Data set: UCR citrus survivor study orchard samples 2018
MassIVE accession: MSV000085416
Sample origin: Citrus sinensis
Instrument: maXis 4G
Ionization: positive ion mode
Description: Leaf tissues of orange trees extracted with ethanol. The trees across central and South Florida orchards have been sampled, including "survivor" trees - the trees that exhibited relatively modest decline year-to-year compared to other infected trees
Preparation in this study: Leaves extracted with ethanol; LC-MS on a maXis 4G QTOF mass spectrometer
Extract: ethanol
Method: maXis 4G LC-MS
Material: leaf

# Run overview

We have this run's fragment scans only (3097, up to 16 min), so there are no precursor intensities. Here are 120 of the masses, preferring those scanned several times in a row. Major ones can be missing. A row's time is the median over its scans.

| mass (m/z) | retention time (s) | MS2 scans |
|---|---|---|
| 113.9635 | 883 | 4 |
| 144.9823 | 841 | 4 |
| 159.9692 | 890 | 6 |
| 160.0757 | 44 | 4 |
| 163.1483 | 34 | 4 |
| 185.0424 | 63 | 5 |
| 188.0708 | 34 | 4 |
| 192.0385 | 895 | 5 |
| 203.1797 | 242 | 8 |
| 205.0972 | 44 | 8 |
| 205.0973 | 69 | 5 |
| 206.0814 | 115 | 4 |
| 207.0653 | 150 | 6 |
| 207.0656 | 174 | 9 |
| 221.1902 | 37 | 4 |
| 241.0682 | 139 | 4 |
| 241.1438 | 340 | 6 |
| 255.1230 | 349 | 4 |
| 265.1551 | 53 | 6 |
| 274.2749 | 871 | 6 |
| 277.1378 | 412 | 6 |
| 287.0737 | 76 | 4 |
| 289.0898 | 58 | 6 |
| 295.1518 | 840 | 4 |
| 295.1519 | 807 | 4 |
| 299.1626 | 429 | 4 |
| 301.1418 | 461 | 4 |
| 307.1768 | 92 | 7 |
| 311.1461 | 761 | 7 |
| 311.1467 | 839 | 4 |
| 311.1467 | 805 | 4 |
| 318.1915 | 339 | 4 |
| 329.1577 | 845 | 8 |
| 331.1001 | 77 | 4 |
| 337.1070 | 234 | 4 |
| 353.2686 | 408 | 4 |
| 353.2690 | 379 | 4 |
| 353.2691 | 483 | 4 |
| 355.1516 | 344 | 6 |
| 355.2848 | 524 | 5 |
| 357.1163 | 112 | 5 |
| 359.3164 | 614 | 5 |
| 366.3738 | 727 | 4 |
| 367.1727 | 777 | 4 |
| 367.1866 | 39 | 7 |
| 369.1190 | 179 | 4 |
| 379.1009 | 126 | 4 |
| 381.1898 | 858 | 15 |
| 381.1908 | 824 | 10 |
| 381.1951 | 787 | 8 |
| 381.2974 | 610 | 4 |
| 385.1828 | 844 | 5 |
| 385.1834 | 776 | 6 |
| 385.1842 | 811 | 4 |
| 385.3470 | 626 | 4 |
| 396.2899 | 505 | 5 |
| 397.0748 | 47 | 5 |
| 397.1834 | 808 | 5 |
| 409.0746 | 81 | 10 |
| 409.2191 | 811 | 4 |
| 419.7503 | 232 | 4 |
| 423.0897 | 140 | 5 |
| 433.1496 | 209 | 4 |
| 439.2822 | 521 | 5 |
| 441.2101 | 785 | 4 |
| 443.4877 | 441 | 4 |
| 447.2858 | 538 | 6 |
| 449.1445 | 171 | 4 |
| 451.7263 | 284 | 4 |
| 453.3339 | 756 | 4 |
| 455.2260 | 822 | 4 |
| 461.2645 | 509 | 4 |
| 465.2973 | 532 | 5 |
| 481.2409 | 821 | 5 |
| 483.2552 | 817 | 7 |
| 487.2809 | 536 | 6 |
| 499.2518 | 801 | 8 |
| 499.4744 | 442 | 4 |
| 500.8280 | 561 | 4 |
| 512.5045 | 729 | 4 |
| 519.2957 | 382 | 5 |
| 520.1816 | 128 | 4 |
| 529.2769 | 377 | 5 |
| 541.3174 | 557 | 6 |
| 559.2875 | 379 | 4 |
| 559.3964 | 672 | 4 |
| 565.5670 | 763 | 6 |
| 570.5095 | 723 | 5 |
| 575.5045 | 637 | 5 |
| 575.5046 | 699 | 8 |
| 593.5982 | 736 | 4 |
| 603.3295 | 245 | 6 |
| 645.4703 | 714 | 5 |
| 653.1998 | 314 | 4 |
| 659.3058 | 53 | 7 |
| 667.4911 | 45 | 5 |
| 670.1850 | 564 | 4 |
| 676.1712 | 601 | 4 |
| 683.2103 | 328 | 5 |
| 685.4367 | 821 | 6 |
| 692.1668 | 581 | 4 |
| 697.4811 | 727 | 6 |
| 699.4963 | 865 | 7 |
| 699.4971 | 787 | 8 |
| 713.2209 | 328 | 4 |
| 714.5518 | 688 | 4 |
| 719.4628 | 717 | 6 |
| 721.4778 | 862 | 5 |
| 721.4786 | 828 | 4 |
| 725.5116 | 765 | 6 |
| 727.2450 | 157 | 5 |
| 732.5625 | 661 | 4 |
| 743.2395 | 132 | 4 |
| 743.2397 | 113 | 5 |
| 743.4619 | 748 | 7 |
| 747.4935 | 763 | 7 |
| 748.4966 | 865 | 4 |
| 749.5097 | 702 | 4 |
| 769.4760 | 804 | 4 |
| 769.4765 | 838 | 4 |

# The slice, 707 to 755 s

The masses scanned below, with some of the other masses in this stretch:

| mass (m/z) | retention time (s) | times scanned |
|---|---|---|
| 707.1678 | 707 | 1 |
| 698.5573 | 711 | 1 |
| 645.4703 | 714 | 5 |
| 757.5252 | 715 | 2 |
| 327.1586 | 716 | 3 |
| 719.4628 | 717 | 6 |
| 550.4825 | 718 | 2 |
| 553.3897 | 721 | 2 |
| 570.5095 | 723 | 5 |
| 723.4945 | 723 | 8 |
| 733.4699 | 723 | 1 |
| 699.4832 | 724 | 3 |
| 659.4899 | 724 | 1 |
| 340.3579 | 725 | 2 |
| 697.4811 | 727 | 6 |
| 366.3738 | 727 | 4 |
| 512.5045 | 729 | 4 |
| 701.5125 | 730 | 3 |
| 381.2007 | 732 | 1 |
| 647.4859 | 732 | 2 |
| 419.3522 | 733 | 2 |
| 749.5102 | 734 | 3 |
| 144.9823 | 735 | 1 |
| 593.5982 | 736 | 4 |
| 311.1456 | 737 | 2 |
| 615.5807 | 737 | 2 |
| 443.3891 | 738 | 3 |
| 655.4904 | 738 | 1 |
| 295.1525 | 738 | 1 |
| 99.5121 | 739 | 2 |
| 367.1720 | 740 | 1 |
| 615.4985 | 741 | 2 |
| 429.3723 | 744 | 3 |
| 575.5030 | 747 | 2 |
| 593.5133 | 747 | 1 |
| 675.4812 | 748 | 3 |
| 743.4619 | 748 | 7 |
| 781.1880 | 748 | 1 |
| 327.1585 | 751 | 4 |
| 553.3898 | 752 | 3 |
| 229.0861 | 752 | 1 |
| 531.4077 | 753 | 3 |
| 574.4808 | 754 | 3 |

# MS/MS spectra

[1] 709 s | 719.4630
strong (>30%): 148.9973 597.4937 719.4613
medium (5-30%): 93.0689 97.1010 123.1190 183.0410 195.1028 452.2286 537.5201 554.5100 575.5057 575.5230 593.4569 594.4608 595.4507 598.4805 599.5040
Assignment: Ion formula probably C39H69NaO8P+. This scan alone may not settle the call.

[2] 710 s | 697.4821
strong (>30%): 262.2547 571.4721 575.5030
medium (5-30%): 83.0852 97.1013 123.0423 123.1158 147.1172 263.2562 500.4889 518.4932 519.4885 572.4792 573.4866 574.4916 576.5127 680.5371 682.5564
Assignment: Ion formula probably C39H70O8P+. (p = 0.62).
Structure candidates for C39H69O8P [M+H]+, most likely first: CCC=CCC=CCC=CCCCCCCCCCC(=O)OC(COC(=O)CCCCCCCC=CCCCC)COP(=O)(O)OCC: 0.15; CCC=CCC=CCC=CCCCCCCCC(=O)OC(COC(=O)CCCCCCCC=CCCCCCC)COP(=O)(O)OCC: 0.12; CCC=CCC=CCC=CCCCCCC(=O)OC(COC(=O)CCCCCCCC=CCCCCCCCC)COP(=O)(O)OCC: 0.05; CCCCC=CCC=CCCCCCCCC(=O)OCC(COP(=O)(O)OCC)OC(=O)CCCCCCCC=CCC=CCCCC: 0.04; CCCC=CCC=CCCCCCCCC(=O)OCC(COP(=O)(O)OCC)OC(=O)CCCCCCCC=CCC=CCCCCC: 0.04; not listed: 0.60
Annotated peaks: 83.0852 C6H11+; 97.1013 C7H13+; 123.1158 C9H15+; 147.1172 C11H15+; 571.4721 C37H63O4+; 572.4792 C37H64O4+•; 573.4866 C37H65O4+; 575.5030 C37H67O4+; 576.5127 C37H68O4+•

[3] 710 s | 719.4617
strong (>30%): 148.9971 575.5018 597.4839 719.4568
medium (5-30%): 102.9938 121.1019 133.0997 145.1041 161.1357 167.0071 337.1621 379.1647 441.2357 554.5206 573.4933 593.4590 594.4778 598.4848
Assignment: Small ions: 121.1019 C9H13+.

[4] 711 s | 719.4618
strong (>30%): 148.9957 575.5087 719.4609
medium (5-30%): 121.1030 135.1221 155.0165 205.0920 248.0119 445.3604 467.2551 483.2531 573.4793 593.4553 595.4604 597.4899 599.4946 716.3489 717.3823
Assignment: Ion formula probably C39H69NaO8P+. This scan alone may not settle the call.

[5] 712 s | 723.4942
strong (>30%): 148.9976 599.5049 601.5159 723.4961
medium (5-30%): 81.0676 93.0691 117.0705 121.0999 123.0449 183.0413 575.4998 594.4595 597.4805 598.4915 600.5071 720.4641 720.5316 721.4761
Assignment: Ion formula probably C39H73NaO8P+. (p = 0.59).
Annotated peaks: 93.0691 C7H9+; 117.0705 C9H9+; 123.0449 C7H7O2+; 148.9976 C2H7NaO4P+; 575.4998 C35H68NaO4+; 598.4915 C37H67NaO4+•; 601.5159 C37H70NaO4+; 723.4961 C39H73NaO8P+ (precursor)

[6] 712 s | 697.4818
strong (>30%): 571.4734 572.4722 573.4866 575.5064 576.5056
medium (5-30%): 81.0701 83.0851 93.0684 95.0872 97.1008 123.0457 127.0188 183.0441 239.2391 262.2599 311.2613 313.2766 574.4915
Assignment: Ion formula probably C39H70O8P+. Another ion of the same compound would help confirm this. (p = 0.80).
Annotated peaks: 81.0701 C6H9+; 83.0851 C6H11+; 97.1008 C7H13+; 183.0441 C12H7O2+; 571.4734 C37H63O4+; 573.4866 C37H65O4+

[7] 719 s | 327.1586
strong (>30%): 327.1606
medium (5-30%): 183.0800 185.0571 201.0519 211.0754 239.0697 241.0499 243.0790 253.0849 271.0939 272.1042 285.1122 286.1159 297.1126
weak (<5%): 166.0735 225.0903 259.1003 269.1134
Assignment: Ion C20H23O4+, likely [M+H]+ of C20H22O4; structure open. (p = 0.94).
Structure candidates for C20H22O4 [M+H]+, most likely first: Dentatin, C=CC(C)(C)c1c2c(c(OC)c3ccc(=O)oc13)C=CC(C)(C)O2: 0.29; C=CC(C)(C)c1c(OC)c2c(c3ccc(=O)oc13)OC(C)(C)C=C2: 0.17; not listed: 0.54
Annotated peaks: 183.0800 C13H11O+; 211.0754 C14H11O2+; 225.0903 C15H13O2+; 239.0697 C15H11O3+ loss of C5H12O; 241.0499 C14H9O4+ loss of C6H14; 253.0849 C16H13O3+ loss of C4H10O; 272.1042 C16H16O4+•; 285.1122 C17H17O4+ loss of C3H6; 297.1126 C18H17O4+ loss of C2H6; 327.1606 C20H23O4+ (precursor)

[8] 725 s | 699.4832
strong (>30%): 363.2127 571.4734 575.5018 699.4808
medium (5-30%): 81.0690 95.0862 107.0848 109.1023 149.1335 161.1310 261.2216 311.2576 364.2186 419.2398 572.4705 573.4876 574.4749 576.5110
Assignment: Ion formula probably C40H68NaO8+. This scan alone may not settle the call. (p = 0.81).
Annotated peaks: 81.0690 C6H9+; 95.0862 C7H11+; 107.0848 C8H11+; 261.2216 C18H29O+; 311.2576 C19H35O3+; 363.2127 C19H32NaO5+; 419.2398 C22H36NaO6+; 571.4734 C37H63O4+; 576.5110 C37H68O4+•; 699.4808 C40H68NaO8+ (precursor)

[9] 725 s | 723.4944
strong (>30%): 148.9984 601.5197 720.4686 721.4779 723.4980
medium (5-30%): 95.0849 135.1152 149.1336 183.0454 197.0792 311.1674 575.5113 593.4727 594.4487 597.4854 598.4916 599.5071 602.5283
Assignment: Small ions: 95.0849 C7H11+.

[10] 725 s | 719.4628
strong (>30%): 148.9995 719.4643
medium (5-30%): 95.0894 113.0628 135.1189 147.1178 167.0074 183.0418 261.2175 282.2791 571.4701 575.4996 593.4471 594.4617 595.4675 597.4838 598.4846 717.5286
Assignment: Ion formula probably C39H69NaO8P+. (p = 0.57).
Structure candidates for C39H69O8P [M+Na]+, most likely first: CCCC=CCC=CCCCCCCCC(=O)OCC(COP(=O)(O)OCC)OC(=O)CCCCCCCC=CCC=CCCCCC: 0.20; CCC=CCC=CCC=CCC=CCCC(=O)OC(COC(=O)CCCCCCCCCCCCCCCCC)COP(=O)(O)OCC: 0.10; not listed: 0.70
Annotated peaks: 147.1178 C11H15+; 167.0074 C2H9NaO5P+; 595.4675 C37H64NaO4+; 597.4838 C37H66NaO4+; 719.4643 C39H69NaO8P+ (precursor)

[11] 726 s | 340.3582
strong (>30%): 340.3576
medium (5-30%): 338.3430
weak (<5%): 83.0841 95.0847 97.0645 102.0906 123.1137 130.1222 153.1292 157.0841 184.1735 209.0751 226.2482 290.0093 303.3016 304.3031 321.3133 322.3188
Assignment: Ion formula probably C22H46NO+. This scan alone may not settle the call.

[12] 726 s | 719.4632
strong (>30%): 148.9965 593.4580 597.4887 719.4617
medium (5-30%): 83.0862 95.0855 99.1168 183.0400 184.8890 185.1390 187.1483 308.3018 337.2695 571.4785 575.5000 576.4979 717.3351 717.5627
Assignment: Ion formula probably C41H68O8P+. This scan alone may not settle the call.

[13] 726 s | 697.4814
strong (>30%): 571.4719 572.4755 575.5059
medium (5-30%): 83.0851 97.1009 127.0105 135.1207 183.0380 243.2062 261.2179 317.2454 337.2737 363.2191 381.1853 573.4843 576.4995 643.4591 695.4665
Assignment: Ion C39H70O8P+, likely [M+H]+ of C39H69O8P; structure open. (p = 0.80). Class: Glycerophospholipids.
Structure candidates for C39H69O8P [M+H]+, most likely first: CCC=CCC=CCC=CCCCCCCCC(=O)OC(COC(=O)CCCCCCCC=CCCCCCC)COP(=O)(O)OCC: 0.15; CCC=CCC=CCC=CCCCCCCCCCC(=O)OC(COC(=O)CCCCCCCC=CCCCC)COP(=O)(O)OCC: 0.12; CCCC=CCC=CCCCCCCCC(=O)OCC(COP(=O)(O)OCC)OC(=O)CCCCCCCC=CCC=CCCCCC: 0.12; CCC=CCC=CCC=CCCCCCC(=O)OC(COC(=O)CCCCCCCC=CCCCCCCCC)COP(=O)(O)OCC: 0.06; CCC=CCC=CCC=CCC=CCCCCC(=O)OC(COC(=O)CCCCCCCCCCCCCCC)COP(=O)(O)OCC: 0.06; not listed: 0.49
Annotated peaks: 83.0851 C6H11+; 97.1009 C7H13+; 337.2737 C21H37O3+; 571.4719 C37H63O4+; 575.5059 C37H67O4+

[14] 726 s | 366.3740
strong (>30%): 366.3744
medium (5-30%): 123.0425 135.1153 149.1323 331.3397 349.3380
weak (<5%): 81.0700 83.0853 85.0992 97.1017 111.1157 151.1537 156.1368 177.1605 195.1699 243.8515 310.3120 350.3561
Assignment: Composition C24H48NO+; not identified further. This scan alone may not settle the call.

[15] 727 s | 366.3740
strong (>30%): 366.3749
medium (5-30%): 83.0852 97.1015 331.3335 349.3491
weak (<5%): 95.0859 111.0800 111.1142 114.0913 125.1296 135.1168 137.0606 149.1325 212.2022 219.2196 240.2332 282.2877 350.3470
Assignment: Ion formula probably C24H48NO+.

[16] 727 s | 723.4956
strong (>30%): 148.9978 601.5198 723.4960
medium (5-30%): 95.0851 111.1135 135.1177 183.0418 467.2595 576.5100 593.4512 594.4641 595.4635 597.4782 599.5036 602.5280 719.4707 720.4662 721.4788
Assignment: [M+Na]+ of C39H73O8P; a weak lead is 1-palmitoyl-2-linoleoyl-glycero-3-phosphoethanol, CCCCCC=CCC=CCCCCCCCC(=O)OC(COC(=O)CCCCCCCCCCCCCCC)COP(=O)(O)OCC or something close to it. This scan alone may not settle the call. (p = 0.54).
Structure candidates for C39H73O8P [M+Na]+, most likely first: 1-palmitoyl-2-linoleoyl-glycero-3-phosphoethanol, CCCCCC=CCC=CCCCCCCCC(=O)OC(COC(=O)CCCCCCCCCCCCCCC)COP(=O)(O)OCC: 0.19; CCCCCC=CCC=CCCCCCCCC(=O)OC(COC(=O)C(C)CCCCCCCCCCCCC)COP(=O)(O)OCC: 0.03; CCCC=CCC=CCCCCCCCC(=O)OC(COC(=O)CCCCCCCCCCCCCCCCC)COP(=O)(O)OCC: 0.03; not listed: 0.75
Annotated peaks: 95.0851 C7H11+; 135.1177 C10H15+; 148.9978 C2H7NaO4P+; 599.5036 C37H68NaO4+; 723.4960 C39H73NaO8P+ (precursor)

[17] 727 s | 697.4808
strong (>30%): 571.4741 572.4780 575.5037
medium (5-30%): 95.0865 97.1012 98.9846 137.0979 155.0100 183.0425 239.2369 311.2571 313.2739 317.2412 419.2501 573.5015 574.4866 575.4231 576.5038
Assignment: Ion C39H70O8P+, likely [M+H]+ of C39H69O8P; structure open. (p = 0.75). Class: Glycerophospholipids.
Structure candidates for C39H69O8P [M+H]+, most likely first: CCCC=CCC=CCCCCCCCC(=O)OCC(COP(=O)(O)OCC)OC(=O)CCCCCCCC=CCC=CCCCCC: 0.10; CCC=CCC=CCC=CCCCCCCCCCC(=O)OC(COC(=O)CCCCCCCC=CCCCC)COP(=O)(O)OCC: 0.09; CCC=CCC=CCC=CCCCCCCCC(=O)OC(COC(=O)CCCCCCCC=CCCCCCC)COP(=O)(O)OCC: 0.08; CCC=CCC=CCC=CCC=CCCCCC(=O)OC(COC(=O)CCCCCCCCCCCCCCC)COP(=O)(O)OCC: 0.07; CCC=CCC=CCC=CCC=CCCCCCCC(=O)OC(COC(=O)CCCCCCCCCCCCC)COP(=O)(O)OCC: 0.07; not listed: 0.59
Annotated peaks: 95.0865 C7H11+; 97.1012 C7H13+; 98.9846 H4O4P+; 155.0100 C3H8O5P+; 183.0425 C5H12O5P+; 239.2369 C16H31O+; 311.2571 C19H35O3+; 313.2739 C19H37O3+; 571.4741 C37H63O4+; 572.4780 C37H64O4+•; 575.4231 C35H60O4P+; 575.5037 C37H67O4+

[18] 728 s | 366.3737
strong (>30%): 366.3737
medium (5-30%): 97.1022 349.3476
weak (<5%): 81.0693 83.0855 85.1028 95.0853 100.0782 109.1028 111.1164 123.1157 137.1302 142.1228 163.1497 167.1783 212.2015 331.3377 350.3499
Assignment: Tentatively the lipid FA 24:1 amide (C24H47NO, [M+H]+). This scan alone may not settle the call. (p = 0.69).
Annotated peaks: 81.0693 C6H9+; 83.0855 C6H11+; 95.0853 C7H11+; 111.1164 C8H15+; 142.1228 C8H16NO+; 212.2015 C13H26NO+; 349.3476 C24H45O+ loss of NH3; 366.3737 C24H48NO+ (precursor)

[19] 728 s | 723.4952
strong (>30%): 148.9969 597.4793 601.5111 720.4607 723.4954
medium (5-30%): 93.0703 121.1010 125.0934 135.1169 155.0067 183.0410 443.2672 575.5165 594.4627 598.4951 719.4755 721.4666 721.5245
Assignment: Ion formula probably C41H72O8P+. This scan alone may not settle the call.

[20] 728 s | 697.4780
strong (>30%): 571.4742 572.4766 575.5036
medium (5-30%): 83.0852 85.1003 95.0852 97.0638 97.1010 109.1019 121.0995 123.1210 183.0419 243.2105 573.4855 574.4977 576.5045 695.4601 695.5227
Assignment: Ion formula probably C39H70O8P+. (p = 0.58).
Annotated peaks: 83.0852 C6H11+; 85.1003 C6H13+; 95.0852 C7H11+; 97.1010 C7H13+; 109.1019 C8H13+; 183.0419 C5H12O5P+; 243.2105 C18H27+; 571.4742 C37H63O4+; 573.4855 C37H65O4+; 575.5036 C37H67O4+

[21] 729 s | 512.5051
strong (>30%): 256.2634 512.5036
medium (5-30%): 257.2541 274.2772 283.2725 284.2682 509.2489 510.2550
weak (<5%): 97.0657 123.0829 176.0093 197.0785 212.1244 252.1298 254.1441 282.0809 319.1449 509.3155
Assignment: Ion formula probably C32H66NO3+.

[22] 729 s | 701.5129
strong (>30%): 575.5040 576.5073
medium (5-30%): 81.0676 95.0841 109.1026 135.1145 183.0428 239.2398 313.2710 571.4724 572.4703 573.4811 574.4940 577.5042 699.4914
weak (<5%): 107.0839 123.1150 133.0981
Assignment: [M+H]+ of C39H73O8P; a weak lead is 1-palmitoyl-2-linoleoyl-glycero-3-phosphoethanol, CCCCCC=CCC=CCCCCCCCC(=O)OC(COC(=O)CCCCCCCCCCCCCCC)COP(=O)(O)OCC or something close to it. (p = 0.69). Class: Glycerophospholipids. This scan alone may not settle the call.
Structure candidates for C39H73O8P [M+H]+, most likely first: 1-palmitoyl-2-linoleoyl-glycero-3-phosphoethanol, CCCCCC=CCC=CCCCCCCCC(=O)OC(COC(=O)CCCCCCCCCCCCCCC)COP(=O)(O)OCC: 0.17; CCCCCC=CCC=CCCCCCCCCCC(=O)OC(COC(=O)CCCCCCCCCCCCC)COP(=O)(O)OCC: 0.04; CCCCCC=CCC=CCCCCCCCC(=O)OCC(COP(=O)(O)OCC)OC(=O)CCCCCCCCCCCCCCC: 0.03; CCCCCCCC=CCCCCCCCC(=O)OCC(COP(=O)(O)OCC)OC(=O)CCCCCCCC=CCCCCCCC: 0.03; CCCCC=CCC=CCCCCCCCC(=O)OC(COC(=O)CCCCCCCCCCCCCCCC)COP(=O)(O)OCC: 0.03; not listed: 0.70
Annotated peaks: 571.4724 C37H63O4+; 575.5040 C37H67O4+

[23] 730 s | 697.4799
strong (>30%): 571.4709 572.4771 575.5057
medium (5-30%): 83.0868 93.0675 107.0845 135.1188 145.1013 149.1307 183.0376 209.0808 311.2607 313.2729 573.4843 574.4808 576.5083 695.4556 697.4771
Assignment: [M+H]+ of C39H69O8P; a weak lead is CCC=CCC=CCC=CCCCCCCCC(=O)OC(COC(=O)CCCCCCCC=CCCCCCC)COP(=O)(O)OCC or something close to it. (p = 0.52). Class: Glycerophospholipids.
Structure candidates for C39H69O8P [M+H]+, most likely first: CCC=CCC=CCC=CCCCCCCCC(=O)OC(COC(=O)CCCCCCCC=CCCCCCC)COP(=O)(O)OCC: 0.33; CCC=CCC=CCC=CCCCCCCCCCC(=O)OC(COC(=O)CCCCCCCC=CCCCC)COP(=O)(O)OCC: 0.06; CCC=CCC=CCC=CCCCCCCCC(=O)OCC(COP(=O)(O)OCC)OC(=O)CCCCCCCC=CCCCCCC (in silico): 0.04; not listed: 0.57
Annotated peaks: 145.1013 C11H13+; 209.0808 C11H13O4+; 313.2729 C19H37O3+; 571.4709 C37H63O4+; 575.5057 C37H67O4+; 697.4771 C39H70O8P+ (precursor)

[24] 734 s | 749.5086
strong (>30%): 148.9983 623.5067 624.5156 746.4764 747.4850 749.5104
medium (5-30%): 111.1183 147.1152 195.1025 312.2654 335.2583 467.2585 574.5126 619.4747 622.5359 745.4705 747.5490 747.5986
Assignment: Unassigned.

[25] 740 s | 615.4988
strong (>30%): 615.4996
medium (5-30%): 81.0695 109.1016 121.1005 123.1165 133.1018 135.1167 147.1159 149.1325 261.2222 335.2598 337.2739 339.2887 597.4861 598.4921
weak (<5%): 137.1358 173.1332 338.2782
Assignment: Ion formula probably C39H67O5+.
Annotated peaks: 81.0695 C6H9+; 109.1016 C8H13+; 121.1005 C9H13+; 123.1165 C9H15+; 133.1018 C10H13+; 135.1167 C10H15+; 147.1159 C11H15+; 149.1325 C11H17+; 173.1332 C13H17+; 261.2222 C18H29O+; 337.2739 C21H37O3+; 339.2887 C21H39O3+; 597.4861 C39H65O4+ loss of H2O; 615.4996 C39H67O5+ (precursor)

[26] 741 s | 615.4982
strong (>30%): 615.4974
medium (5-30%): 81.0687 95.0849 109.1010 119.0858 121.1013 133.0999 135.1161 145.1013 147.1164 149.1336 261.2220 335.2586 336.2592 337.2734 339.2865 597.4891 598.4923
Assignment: Composition C39H67O5+; not identified further. (p = 0.99). Class: Glycerolipids.
Annotated peaks: 95.0849 C7H11+; 109.1010 C8H13+; 119.0858 C9H11+; 121.1013 C9H13+; 135.1161 C10H15+; 145.1013 C11H13+; 147.1164 C11H15+; 261.2220 C18H29O+; 335.2586 C21H35O3+; 337.2734 C21H37O3+; 597.4891 C39H65O4+ loss of H2O; 615.4974 C39H67O5+ (precursor)

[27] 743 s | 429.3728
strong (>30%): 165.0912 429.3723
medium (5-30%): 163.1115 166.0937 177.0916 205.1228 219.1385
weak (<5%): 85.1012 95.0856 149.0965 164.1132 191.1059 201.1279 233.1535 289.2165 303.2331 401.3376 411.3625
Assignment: Composition C29H49O2+; not identified further. (p = 0.98). Class: Prenol lipids.
Annotated peaks: 85.1012 C6H13+; 95.0856 C7H11+; 149.0965 C10H13O+; 163.1115 C11H15O+; 165.0912 C10H13O2+; 177.0916 C11H13O2+; 191.1059 C12H15O2+; 201.1279 C14H17O+; 205.1228 C13H17O2+; 219.1385 C14H19O2+; 233.1535 C15H21O2+; 289.2165 C19H29O2+; 303.2331 C20H31O2+; 411.3625 C29H47O+ loss of H2O; 429.3723 C29H49O2+ (precursor)

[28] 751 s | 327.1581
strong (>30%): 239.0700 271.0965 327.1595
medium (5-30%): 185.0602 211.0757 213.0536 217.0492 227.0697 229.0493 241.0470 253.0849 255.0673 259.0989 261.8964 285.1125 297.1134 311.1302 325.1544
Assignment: Ion C20H23O4+, likely [M+H]+ of C20H22O4; structure open. (p = 0.95).
Structure candidates for C20H22O4 [M+H]+, most likely first: Dentatin, C=CC(C)(C)c1c2c(c(OC)c3ccc(=O)oc13)C=CC(C)(C)O2: 0.29; C=CC(C)(C)c1c(OC)c2c(c3ccc(=O)oc13)OC(C)(C)C=C2: 0.17; not listed: 0.54
Annotated peaks: 185.0602 C12H9O2+; 211.0757 C14H11O2+; 213.0536 C13H9O3+; 217.0492 C12H9O4+; 227.0697 C14H11O3+; 229.0493 C13H9O4+ loss of C7H14; 239.0700 C15H11O3+ loss of C5H12O; 253.0849 C16H13O3+ loss of C4H10O; 271.0965 C16H15O4+ loss of C4H8; 285.1125 C17H17O4+ loss of C3H6; 297.1134 C18H17O4+ loss of C2H6

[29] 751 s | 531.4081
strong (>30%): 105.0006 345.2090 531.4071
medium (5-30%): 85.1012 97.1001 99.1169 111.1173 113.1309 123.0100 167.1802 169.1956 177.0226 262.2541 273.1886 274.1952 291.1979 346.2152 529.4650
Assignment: C30H58O5S, [M+H]+: CCCCCCCCCCCCOC(=O)CCSCCC(=O)OCCCCCCC(O)CCCCC or an isomer (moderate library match). The spectrum does not place double bonds or branches.
Annotated peaks: 85.1012 C6H13+; 99.1169 C7H15+; 105.0006 C3H5O2S+; 111.1173 C8H15+; 123.0100 C3H7O3S+; 167.1802 C12H23+; 169.1956 C12H25+; 273.1886 C15H29O2S+; 291.1979 C15H31O3S+; 345.2090 C18H33O4S+; 531.4071 C30H59O5S+ (precursor)

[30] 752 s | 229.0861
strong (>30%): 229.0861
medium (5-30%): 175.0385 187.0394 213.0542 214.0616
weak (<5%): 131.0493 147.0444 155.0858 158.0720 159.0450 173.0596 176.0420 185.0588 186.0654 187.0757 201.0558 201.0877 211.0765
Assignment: Composition C14H13O3+; not identified further. (p = 1.00).
Annotated peaks: 131.0493 C9H7O+ loss of C5H6O2; 147.0444 C9H7O2+ loss of C5H6O; 155.0858 C12H11+ loss of C2H2O3; 158.0720 C11H10O+•; 159.0450 C10H7O2+ loss of C4H6O; 173.0596 C11H9O2+ loss of C3H4O; 175.0385 C10H7O3+ loss of C4H6; 185.0588 C12H9O2+ loss of C2H4O; 187.0394 C11H7O3+ loss of C3H6; 187.0757 C12H11O2+ loss of C2H2O; 213.0542 C13H9O3+ loss of CH4; 214.0616 C13H10O3+•; 229.0861 C14H13O3+ (precursor)

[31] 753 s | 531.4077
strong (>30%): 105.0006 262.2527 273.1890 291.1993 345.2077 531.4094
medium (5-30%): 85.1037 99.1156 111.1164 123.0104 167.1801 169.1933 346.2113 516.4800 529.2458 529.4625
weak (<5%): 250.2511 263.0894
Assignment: Ion C30H59O5S+, likely [M+H]+ of C30H58O5S; structure open. (p = 0.94). Class: Carboxylic acids and derivatives.
Structure candidates for C30H58O5S [M+H]+, most likely first: Didodecyl 3,3'-sulphinylbispropionate, CCCCCCCCCCCCOC(=O)CC[S+]([O-])CCC(=O)OCCCCCCCCCCCC: 0.21; CCCCCCCCCCCCOC(=O)CCSCCC(=O)OCCCCCCC(O)CCCCC: 0.12; not listed: 0.67
Annotated peaks: 105.0006 C3H5O2S+; 111.1164 C8H15+; 123.0104 C3H7O3S+; 167.1801 C12H23+; 273.1890 C15H29O2S+; 291.1993 C15H31O3S+; 531.4094 C30H59O5S+ (precursor)

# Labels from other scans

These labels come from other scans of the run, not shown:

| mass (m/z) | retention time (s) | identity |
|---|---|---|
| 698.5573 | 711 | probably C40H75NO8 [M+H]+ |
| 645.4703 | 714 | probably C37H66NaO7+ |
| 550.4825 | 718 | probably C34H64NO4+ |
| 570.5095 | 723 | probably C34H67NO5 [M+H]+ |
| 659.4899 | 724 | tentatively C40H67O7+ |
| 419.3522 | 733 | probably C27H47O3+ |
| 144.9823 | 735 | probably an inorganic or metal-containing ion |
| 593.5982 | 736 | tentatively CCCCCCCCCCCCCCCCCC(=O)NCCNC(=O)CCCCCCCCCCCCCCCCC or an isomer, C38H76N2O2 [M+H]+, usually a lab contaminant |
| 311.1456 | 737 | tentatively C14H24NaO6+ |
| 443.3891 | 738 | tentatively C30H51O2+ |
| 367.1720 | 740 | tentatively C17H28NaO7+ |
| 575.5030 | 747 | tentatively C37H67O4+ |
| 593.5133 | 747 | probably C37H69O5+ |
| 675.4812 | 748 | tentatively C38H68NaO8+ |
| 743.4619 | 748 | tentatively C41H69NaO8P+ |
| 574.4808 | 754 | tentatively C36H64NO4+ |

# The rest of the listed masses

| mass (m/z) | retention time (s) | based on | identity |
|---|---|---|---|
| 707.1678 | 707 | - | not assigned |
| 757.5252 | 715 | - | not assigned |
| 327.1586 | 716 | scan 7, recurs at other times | probably C20H22O4 [M+H]+ (perhaps background, or a peak's tail) |
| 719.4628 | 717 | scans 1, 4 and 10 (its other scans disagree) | tentatively C39H69NaO8P+ |
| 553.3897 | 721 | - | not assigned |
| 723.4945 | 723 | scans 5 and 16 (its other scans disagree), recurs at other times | tentatively 1-palmitoyl-2-linoleoyl-glycero-3-phosphoethanol or an isomer, C39H73O8P [M+Na]+ (perhaps background, or a peak's tail) |
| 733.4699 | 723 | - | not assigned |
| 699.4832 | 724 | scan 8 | tentatively C40H68NaO8+ |
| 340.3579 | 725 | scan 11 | tentatively C22H46NO+ |
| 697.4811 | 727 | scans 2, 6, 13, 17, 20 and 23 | tentatively CCC=CCC=CCC=CCCCCCCCC(=O)OC(COC(=O)CCCCCCCC=CCCCCCC)COP(=O)(O)OCC or an isomer, C39H69O8P [M+H]+ |
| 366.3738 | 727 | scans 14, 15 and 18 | tentatively FA 24:1 amide, C24H47NO [M+H]+, usually a lab contaminant |
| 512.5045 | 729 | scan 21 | tentatively C32H66NO3+ |
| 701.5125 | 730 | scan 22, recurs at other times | tentatively 1-palmitoyl-2-linoleoyl-glycero-3-phosphoethanol or an isomer, C39H73O8P [M+H]+ (perhaps background, or a peak's tail) |
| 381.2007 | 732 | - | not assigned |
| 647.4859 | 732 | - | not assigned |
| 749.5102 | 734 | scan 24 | not assigned |
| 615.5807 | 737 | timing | probably [M+Na]+ of the molecule that gives 593.5982 (C38H76N2O2), usually a lab contaminant |
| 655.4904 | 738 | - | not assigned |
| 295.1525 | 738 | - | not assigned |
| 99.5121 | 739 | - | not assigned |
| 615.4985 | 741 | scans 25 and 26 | tentatively C39H67O5+ |
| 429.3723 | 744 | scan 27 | C29H49O2+ |
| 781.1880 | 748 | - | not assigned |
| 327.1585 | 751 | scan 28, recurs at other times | probably C20H22O4 [M+H]+ (perhaps background, or a peak's tail) |
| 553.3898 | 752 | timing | probably [M+Na]+ of the molecule that gives 531.4077 (tentatively CCCCCCCCCCCCOC(=O)CCSCCC(=O)OCCCCCCC(O)CCCCC or an isomer), usually a lab contaminant |
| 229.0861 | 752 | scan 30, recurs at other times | C14H13O3+ (perhaps background, or a peak's tail) |
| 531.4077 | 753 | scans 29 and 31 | tentatively CCCCCCCCCCCCOC(=O)CCSCCC(=O)OCCCCCCC(O)CCCCC or an isomer, C30H58O5S [M+H]+, usually a lab contaminant |

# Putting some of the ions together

- At 736 s, 2 masses probably come from one molecule, tentatively CCCCCCCCCCCCCCCCCC(=O)NCCNC(=O)CCCCCCCCCCCCCCCCC or an isomer (C38H76N2O2), usually a lab contaminant: 593.5982 [M+H]+ and 615.5807 [M+Na]+.
- At 753 s, 2 masses probably come from one molecule, tentatively CCCCCCCCCCCCOC(=O)CCSCCC(=O)OCCCCCCC(O)CCCCC or an isomer (C30H58O5S), usually a lab contaminant: 531.4077 [M+H]+ and 553.3898 [M+Na]+.